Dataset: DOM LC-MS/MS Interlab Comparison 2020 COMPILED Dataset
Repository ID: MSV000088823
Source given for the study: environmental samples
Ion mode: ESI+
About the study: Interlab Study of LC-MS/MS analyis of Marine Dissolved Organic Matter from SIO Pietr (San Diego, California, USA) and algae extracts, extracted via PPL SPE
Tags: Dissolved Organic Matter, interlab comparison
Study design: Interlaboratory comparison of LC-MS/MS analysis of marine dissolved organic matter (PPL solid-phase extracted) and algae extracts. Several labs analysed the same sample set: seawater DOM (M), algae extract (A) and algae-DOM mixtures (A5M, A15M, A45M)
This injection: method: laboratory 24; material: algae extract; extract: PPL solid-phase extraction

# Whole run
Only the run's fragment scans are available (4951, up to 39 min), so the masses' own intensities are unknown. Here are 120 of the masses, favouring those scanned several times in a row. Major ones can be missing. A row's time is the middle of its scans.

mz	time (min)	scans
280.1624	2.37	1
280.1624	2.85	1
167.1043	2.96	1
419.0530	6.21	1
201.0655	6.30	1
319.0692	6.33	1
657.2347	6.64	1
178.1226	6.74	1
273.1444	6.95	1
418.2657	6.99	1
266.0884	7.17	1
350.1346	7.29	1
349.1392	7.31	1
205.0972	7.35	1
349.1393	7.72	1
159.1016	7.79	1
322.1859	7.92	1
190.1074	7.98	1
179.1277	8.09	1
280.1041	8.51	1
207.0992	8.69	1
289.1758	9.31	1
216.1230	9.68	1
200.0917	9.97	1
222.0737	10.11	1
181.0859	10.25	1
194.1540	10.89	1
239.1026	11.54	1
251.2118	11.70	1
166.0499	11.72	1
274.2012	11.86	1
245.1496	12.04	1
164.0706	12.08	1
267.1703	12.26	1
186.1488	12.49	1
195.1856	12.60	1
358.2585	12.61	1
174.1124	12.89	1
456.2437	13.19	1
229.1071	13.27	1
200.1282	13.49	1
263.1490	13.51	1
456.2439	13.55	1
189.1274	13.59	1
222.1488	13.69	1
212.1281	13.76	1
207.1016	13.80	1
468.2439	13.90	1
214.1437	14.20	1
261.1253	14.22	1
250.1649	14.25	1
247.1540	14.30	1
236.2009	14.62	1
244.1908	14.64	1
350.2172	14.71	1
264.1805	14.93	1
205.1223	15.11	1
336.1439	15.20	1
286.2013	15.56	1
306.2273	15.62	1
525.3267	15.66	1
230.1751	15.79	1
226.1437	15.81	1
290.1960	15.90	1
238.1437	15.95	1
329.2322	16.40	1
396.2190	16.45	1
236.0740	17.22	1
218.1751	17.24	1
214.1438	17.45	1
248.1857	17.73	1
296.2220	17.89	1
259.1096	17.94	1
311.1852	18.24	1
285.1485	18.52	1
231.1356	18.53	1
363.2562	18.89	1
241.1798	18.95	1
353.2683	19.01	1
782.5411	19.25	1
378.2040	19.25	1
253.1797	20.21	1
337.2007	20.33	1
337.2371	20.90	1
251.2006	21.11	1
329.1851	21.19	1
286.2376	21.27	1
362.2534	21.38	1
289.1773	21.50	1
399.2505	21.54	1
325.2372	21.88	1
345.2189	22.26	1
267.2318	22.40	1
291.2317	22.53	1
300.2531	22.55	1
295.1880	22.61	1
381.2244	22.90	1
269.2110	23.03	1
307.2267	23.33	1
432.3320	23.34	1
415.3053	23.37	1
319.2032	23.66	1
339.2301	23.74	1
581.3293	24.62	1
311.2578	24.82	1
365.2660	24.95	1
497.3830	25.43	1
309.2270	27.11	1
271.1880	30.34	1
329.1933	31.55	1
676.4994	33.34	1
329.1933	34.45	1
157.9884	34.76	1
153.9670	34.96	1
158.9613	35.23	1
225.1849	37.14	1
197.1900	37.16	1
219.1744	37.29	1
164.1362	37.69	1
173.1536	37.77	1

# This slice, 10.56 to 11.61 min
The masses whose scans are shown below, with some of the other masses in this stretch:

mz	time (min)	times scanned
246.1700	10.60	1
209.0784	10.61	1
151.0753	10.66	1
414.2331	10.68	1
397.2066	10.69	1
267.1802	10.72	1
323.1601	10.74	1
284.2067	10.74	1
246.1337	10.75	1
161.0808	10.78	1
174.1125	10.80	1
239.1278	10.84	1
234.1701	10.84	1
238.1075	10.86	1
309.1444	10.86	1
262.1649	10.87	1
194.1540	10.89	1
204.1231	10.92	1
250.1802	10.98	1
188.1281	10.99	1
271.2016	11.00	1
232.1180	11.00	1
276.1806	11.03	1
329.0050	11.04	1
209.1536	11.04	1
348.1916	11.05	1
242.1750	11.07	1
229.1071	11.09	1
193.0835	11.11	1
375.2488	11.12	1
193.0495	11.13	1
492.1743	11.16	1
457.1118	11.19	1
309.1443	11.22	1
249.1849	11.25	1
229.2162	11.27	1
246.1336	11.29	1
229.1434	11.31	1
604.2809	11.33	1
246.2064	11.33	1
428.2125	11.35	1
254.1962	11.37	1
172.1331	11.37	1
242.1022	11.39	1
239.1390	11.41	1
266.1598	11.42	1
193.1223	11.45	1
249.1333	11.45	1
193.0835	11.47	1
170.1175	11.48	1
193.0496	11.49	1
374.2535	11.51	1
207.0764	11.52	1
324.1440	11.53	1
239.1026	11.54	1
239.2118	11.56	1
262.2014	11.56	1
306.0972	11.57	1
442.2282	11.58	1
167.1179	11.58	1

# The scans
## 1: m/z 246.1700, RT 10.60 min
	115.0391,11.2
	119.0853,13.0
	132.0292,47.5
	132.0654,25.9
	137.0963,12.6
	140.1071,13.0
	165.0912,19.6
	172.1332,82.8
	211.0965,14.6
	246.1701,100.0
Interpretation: Ion formula C12H24NO4+; adduct and structure open.

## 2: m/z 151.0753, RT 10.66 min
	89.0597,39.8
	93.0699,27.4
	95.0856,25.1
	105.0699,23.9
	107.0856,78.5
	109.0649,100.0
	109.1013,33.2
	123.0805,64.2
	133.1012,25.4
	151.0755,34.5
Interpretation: Ion formula C9H11O2+; adduct and structure open.

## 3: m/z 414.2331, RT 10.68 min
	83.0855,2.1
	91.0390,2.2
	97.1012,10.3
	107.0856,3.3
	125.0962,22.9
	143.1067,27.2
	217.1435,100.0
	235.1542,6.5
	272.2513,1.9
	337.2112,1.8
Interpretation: Ion C17H36NO10+, likely [M+NH4]+ of C17H32O10; structure open. Class: Fatty Acyls.

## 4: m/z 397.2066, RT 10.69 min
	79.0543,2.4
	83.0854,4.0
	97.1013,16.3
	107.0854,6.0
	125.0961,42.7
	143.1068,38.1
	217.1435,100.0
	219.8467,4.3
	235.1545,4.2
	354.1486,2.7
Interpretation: Comes out with scan 3, and together they fit one molecule, C17H32O10, as [M+NH4]+ there and [M+H]+ here. That would make the ion C17H33O10+.

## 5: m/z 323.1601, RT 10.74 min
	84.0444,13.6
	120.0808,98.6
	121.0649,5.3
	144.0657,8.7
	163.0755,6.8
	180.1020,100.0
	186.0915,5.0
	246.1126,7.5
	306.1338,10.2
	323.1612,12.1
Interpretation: Ion formula C16H23N2O5+; adduct and structure open. Class: Carboxylic acids and derivatives.

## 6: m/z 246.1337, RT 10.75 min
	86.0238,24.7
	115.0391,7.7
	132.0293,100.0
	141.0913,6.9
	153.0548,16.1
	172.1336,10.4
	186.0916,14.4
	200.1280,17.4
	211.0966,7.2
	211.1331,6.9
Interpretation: Ion C11H20NO5+, likely [M+H]+ of C11H19NO5; structure open.

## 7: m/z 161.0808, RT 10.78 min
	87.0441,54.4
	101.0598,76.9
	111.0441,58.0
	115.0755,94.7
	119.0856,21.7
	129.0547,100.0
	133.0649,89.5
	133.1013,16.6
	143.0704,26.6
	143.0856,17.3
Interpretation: Ion C7H13O4+, likely [M+H]+ of C7H12O4; structure open.
Possible structures for C7H12O4 [M+H]+ (probability):
Methyl hexanedioate, COC(=O)CCCCC(=O)O: 25%
pimelic acid, O=C(O)CCCCCC(=O)O: 7%
something else: 68%

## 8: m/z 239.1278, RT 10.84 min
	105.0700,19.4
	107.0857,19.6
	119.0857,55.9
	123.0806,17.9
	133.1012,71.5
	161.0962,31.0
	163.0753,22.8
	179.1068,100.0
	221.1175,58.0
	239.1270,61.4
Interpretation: Ion formula C13H19O4+; adduct and structure open.

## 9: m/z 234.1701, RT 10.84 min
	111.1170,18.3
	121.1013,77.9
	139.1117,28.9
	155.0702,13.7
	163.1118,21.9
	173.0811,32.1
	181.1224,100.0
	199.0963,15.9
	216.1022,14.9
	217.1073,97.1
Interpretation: Ion C11H24NO4+, likely [M+NH4]+ of C11H20O4; structure open.

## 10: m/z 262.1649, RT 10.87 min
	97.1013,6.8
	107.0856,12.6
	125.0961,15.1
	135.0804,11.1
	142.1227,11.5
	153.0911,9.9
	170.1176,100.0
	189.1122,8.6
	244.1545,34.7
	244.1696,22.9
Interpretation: Ion C12H24NO5+, likely [M+H]+ of C12H23NO5; structure open.
Possible structures for C12H23NO5 [M+H]+ (probability):
NC(=O)CCCCCCCC(=O)OCC(O)CO (in silico): 16%
something else: 84%

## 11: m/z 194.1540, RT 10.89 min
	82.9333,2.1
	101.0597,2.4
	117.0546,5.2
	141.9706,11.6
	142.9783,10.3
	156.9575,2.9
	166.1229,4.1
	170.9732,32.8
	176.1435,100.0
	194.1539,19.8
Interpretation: Ion C12H20NO+, likely [M+H]+ of C12H19NO; structure open.

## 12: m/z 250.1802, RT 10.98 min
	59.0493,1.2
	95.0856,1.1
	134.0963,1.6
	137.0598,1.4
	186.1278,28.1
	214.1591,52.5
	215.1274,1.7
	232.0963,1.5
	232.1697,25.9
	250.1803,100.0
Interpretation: Ion C15H24NO2+, likely [M+H]+ of C15H23NO2; structure open.

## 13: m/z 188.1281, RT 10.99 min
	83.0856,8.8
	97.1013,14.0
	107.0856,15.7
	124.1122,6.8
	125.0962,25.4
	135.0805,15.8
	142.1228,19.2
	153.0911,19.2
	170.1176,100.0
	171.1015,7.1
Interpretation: Ion C9H18NO3+, likely [M+H]+ of C9H17NO3; structure open.
Possible structures for C9H17NO3 [M+H]+ (probability):
9-amino-9-oxononanoic acid, NC(=O)CCCCCCCC(=O)O: 37%
8-amino-7-oxononanoic acid, CC(N)C(=O)CCCCCC(=O)O: 7%
8-amino-2-methyl-8-oxooctanoic acid, CC(CCCCCC(N)=O)C(=O)O: 5%
something else: 51%

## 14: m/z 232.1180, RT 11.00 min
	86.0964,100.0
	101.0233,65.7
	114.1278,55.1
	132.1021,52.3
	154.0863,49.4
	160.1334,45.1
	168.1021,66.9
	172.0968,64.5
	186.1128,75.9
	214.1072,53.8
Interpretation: Ion C10H18NO5+, likely [M+H]+ of C10H17NO5; structure open. Class: Carboxylic acids and derivatives.
Possible structures for C10H17NO5 [M+H]+ (probability):
N-succinyl-leucine, CC(C)CC(NC(=O)CCC(=O)O)C(=O)O: 19%
2-(3-carboxypropanoylamino)-3-methylpentanoic acid, CCC(C)C(NC(=O)CCC(=O)O)C(=O)O: 16%
something else: 65%

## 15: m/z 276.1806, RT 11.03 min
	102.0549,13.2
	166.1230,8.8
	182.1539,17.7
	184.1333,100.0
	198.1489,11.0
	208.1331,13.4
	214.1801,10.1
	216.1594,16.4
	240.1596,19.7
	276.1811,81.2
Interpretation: Ion C13H26NO5+, likely [M+H]+ of C13H25NO5; structure open.

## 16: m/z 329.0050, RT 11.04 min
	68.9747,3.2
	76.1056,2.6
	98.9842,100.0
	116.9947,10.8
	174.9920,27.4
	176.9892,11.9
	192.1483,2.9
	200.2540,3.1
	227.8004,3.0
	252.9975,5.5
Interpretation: Ion formula probably C9H19Cl3O4P+. The selected precursor is its M+2 isotope peak.

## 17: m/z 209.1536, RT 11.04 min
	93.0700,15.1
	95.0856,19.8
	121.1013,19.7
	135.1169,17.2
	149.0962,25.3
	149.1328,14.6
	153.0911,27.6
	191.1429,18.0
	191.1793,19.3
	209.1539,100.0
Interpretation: Ion formula C13H21O2+; adduct and structure open.

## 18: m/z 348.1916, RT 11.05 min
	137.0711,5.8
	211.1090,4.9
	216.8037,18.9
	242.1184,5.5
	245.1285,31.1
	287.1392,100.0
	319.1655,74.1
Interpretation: By mass alone: 137.0711 C7H9N2O+. Ranked ion formulas (unconfirmed): C18H26N3O4+, score 0.86. Top candidate: [M+H]+ of C18H25N3O4.

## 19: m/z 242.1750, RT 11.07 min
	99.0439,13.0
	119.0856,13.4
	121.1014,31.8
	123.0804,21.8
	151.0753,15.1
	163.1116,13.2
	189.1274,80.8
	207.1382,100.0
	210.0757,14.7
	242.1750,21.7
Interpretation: Ion formula C13H24NO3+; adduct and structure open.

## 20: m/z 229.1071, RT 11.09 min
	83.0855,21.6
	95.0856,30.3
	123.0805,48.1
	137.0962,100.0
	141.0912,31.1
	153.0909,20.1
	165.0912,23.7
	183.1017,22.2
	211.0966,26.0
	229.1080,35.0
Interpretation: Ion C11H17O5+, likely [M+H]+ of C11H16O5; structure open.

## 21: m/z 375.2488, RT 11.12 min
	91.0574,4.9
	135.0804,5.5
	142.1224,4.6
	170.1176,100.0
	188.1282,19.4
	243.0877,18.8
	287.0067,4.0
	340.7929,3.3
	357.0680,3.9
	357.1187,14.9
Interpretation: Ion formula C18H35N2O6+; adduct and structure open.

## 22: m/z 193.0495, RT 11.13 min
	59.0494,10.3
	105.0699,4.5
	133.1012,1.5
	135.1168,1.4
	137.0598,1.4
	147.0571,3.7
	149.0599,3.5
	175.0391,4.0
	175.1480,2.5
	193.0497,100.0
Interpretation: Losses from the precursor: H2O to 175.0391, CO2 to 149.0599. Ion C10H9O4+, likely [M+H]+ of C10H8O4; structure open.

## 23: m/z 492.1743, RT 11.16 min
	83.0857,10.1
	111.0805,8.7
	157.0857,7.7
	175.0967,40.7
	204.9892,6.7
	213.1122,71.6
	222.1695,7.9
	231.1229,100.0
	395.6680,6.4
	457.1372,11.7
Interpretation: Losses from the precursor: H2O + NH3 to 457.1372. By mass alone: 157.0857 C8H13O3+, 111.0805 C7H11O+, 83.0857 C6H11+. Ranked ion formulas (unconfirmed): C17H34NO13S+, score 0.13.

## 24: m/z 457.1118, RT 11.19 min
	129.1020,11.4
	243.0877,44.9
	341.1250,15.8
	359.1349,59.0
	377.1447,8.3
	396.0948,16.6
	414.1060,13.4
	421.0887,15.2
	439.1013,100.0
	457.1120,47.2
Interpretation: C17H21N4O9P, [M+H]+: flavin mononucleotide or an isomer (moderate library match). Cc1cc2nc3c(=O)[nH]c(=O)nc-3n(CC(O)C(O)C(O)COP(=O)(O)O)c2cc1C

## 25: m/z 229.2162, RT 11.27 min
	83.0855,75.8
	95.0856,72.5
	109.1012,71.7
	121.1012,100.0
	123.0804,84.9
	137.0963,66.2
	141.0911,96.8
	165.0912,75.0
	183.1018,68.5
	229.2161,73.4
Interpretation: Ion formula C14H29O2+; adduct and structure open. Possibly formed in the source.

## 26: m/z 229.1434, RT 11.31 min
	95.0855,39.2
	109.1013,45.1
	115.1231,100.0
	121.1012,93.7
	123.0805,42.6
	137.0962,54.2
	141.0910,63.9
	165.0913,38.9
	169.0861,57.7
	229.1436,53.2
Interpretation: Ion C12H21O4+, likely [M+H]+ of C12H20O4; structure open.

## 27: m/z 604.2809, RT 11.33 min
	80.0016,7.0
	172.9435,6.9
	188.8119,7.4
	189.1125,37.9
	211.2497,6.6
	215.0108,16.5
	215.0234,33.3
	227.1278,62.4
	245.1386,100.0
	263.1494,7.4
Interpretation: Ion C24H46NO16+, likely [M+NH4]+ of C24H42O16; structure open.

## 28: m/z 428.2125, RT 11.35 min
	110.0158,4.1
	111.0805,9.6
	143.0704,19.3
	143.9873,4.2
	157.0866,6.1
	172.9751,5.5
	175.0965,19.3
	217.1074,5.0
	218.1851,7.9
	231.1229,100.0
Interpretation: Ion C17H34NO11+, likely [M+NH4]+ of C17H30O11; structure open.

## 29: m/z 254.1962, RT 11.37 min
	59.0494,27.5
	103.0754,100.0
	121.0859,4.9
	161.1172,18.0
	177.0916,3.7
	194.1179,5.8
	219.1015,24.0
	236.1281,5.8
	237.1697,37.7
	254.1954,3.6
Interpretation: Ion C11H28NO5+, likely [M+NH4]+ of C11H24O5; structure open.
Possible structures for C11H24O5 [M+NH4]+ (probability):
1-[1-[2-(2-methoxyethoxy)ethoxy]propan-2-yloxy]propan-2-ol, COCCOCCOCC(C)OCC(C)O: 9%
COCCOCCCOCCOCCOC (in silico): 6%
COCCOCCOCC(C)OCCOC (in silico): 3%
something else: 82%

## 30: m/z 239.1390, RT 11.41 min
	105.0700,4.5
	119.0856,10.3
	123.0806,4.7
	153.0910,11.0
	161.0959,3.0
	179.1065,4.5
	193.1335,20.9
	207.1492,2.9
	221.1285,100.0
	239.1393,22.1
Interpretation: Ion C12H19N2O3+, likely [M+H]+ of C12H18N2O3; structure open.

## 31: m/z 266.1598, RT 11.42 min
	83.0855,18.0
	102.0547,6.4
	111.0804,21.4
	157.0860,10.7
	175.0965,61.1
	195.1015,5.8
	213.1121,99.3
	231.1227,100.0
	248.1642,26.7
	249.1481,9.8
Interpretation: Ion formula C11H24NO6+; adduct and structure open.

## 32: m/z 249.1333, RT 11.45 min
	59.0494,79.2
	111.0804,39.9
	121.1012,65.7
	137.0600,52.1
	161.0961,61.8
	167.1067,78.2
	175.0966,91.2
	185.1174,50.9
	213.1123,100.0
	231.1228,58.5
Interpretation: Losses from the precursor: H2O to 231.1228, 2 H2O to 213.1123, CH2O2 + H2O to 185.1174. A weak lead: MG 8:1;O2, C11H20O6, [M+H]+.

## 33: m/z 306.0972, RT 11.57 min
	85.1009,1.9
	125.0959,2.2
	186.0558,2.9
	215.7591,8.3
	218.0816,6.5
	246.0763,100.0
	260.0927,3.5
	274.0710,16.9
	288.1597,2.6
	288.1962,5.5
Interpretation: Ion C15H16NO6+, likely [M+H]+ of C15H15NO6; structure open.

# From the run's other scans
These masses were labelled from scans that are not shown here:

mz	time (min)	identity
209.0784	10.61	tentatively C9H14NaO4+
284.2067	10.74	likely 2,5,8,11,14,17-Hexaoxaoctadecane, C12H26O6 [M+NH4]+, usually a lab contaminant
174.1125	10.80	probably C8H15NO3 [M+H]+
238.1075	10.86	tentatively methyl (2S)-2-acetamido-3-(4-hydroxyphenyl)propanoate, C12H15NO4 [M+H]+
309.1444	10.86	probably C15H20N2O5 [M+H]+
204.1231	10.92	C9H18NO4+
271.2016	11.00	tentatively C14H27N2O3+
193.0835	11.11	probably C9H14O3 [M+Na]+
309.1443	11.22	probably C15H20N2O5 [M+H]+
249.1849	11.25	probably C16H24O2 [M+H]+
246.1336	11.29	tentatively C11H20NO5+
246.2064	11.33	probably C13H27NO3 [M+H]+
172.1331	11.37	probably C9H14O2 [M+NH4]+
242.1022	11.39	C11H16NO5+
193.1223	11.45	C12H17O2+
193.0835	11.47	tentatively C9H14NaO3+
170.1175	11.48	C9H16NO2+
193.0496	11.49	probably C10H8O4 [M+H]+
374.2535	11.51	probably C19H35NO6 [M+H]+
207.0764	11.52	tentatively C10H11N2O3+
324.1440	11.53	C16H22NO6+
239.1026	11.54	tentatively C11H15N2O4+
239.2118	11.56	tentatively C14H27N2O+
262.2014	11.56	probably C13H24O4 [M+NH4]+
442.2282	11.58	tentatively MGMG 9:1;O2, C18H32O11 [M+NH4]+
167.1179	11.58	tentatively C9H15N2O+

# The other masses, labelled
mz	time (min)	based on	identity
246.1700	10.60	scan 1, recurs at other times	C12H24NO4+ (perhaps background, or a peak's tail)
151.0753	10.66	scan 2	C9H11O2+
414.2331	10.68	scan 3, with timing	probably [M+NH4]+ of the molecule that gives 397.2066 (C17H32O10)
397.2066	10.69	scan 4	probably C17H32O10 [M+H]+
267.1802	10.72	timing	probably [M+H]+ of the molecule that gives 284.2067 (likely 2,5,8,11,14,17-Hexaoxaoctadecane), usually a lab contaminant
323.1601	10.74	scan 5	C16H23N2O5+
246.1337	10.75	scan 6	probably C11H19NO5 [M+H]+
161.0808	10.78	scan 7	probably C7H12O4 [M+H]+
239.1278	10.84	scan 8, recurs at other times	C13H19O4+ (perhaps background, or a peak's tail)
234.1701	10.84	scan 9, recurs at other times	probably C11H20O4 [M+NH4]+ (perhaps background, or a peak's tail)
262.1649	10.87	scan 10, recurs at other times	probably C12H23NO5 [M+H]+ (perhaps background, or a peak's tail)
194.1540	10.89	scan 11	probably C12H19NO [M+H]+
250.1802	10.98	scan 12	probably C15H23NO2 [M+H]+
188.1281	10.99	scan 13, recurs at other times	probably C9H17NO3 [M+H]+ (perhaps background, or a peak's tail)
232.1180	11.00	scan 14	probably C10H17NO5 [M+H]+
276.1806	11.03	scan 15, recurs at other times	probably C13H25NO5 [M+H]+ (perhaps background, or a peak's tail)
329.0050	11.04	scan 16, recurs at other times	perhaps an isotope peak of C9H19Cl3O4P+ (perhaps background, or a peak's tail)
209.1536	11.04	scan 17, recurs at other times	C13H21O2+ (perhaps background, or a peak's tail)
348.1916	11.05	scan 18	no label
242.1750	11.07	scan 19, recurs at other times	C13H24NO3+ (perhaps background, or a peak's tail)
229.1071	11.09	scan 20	probably C11H16O5 [M+H]+
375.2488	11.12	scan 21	C18H35N2O6+
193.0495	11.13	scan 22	probably C10H8O4 [M+H]+
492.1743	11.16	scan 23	no label
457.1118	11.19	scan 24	tentatively flavin mononucleotide or an isomer, C17H21N4O9P [M+H]+
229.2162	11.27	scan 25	probably C14H29O2+
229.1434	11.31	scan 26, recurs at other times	probably C12H20O4 [M+H]+ (perhaps background, or a peak's tail)
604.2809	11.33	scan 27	probably C24H42O16 [M+NH4]+
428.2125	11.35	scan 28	probably C17H30O11 [M+NH4]+
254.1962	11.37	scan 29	probably C11H24O5 [M+NH4]+
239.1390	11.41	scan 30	probably C12H18N2O3 [M+H]+
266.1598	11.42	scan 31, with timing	probably [M+NH4]+ of the molecule that gives 249.1333 (tentatively MG 8:1;O2)
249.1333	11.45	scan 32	tentatively MG 8:1;O2, C11H20O6 [M+H]+
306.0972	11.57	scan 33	probably C15H15NO6 [M+H]+

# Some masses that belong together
- At 10.69 min, 2 masses probably come from one molecule, C17H32O10: 397.2066 [M+H]+ and 414.2331 [M+NH4]+.
- At 10.74 min, 2 masses probably come from one molecule, likely 2,5,8,11,14,17-Hexaoxaoctadecane (C12H26O6), usually a lab contaminant: 284.2067 [M+NH4]+ and 267.1802 [M+H]+.
- At 11.45 min, 2 masses probably come from one molecule, tentatively MG 8:1;O2 (C11H20O6): 249.1333 [M+H]+ and 266.1598 [M+NH4]+.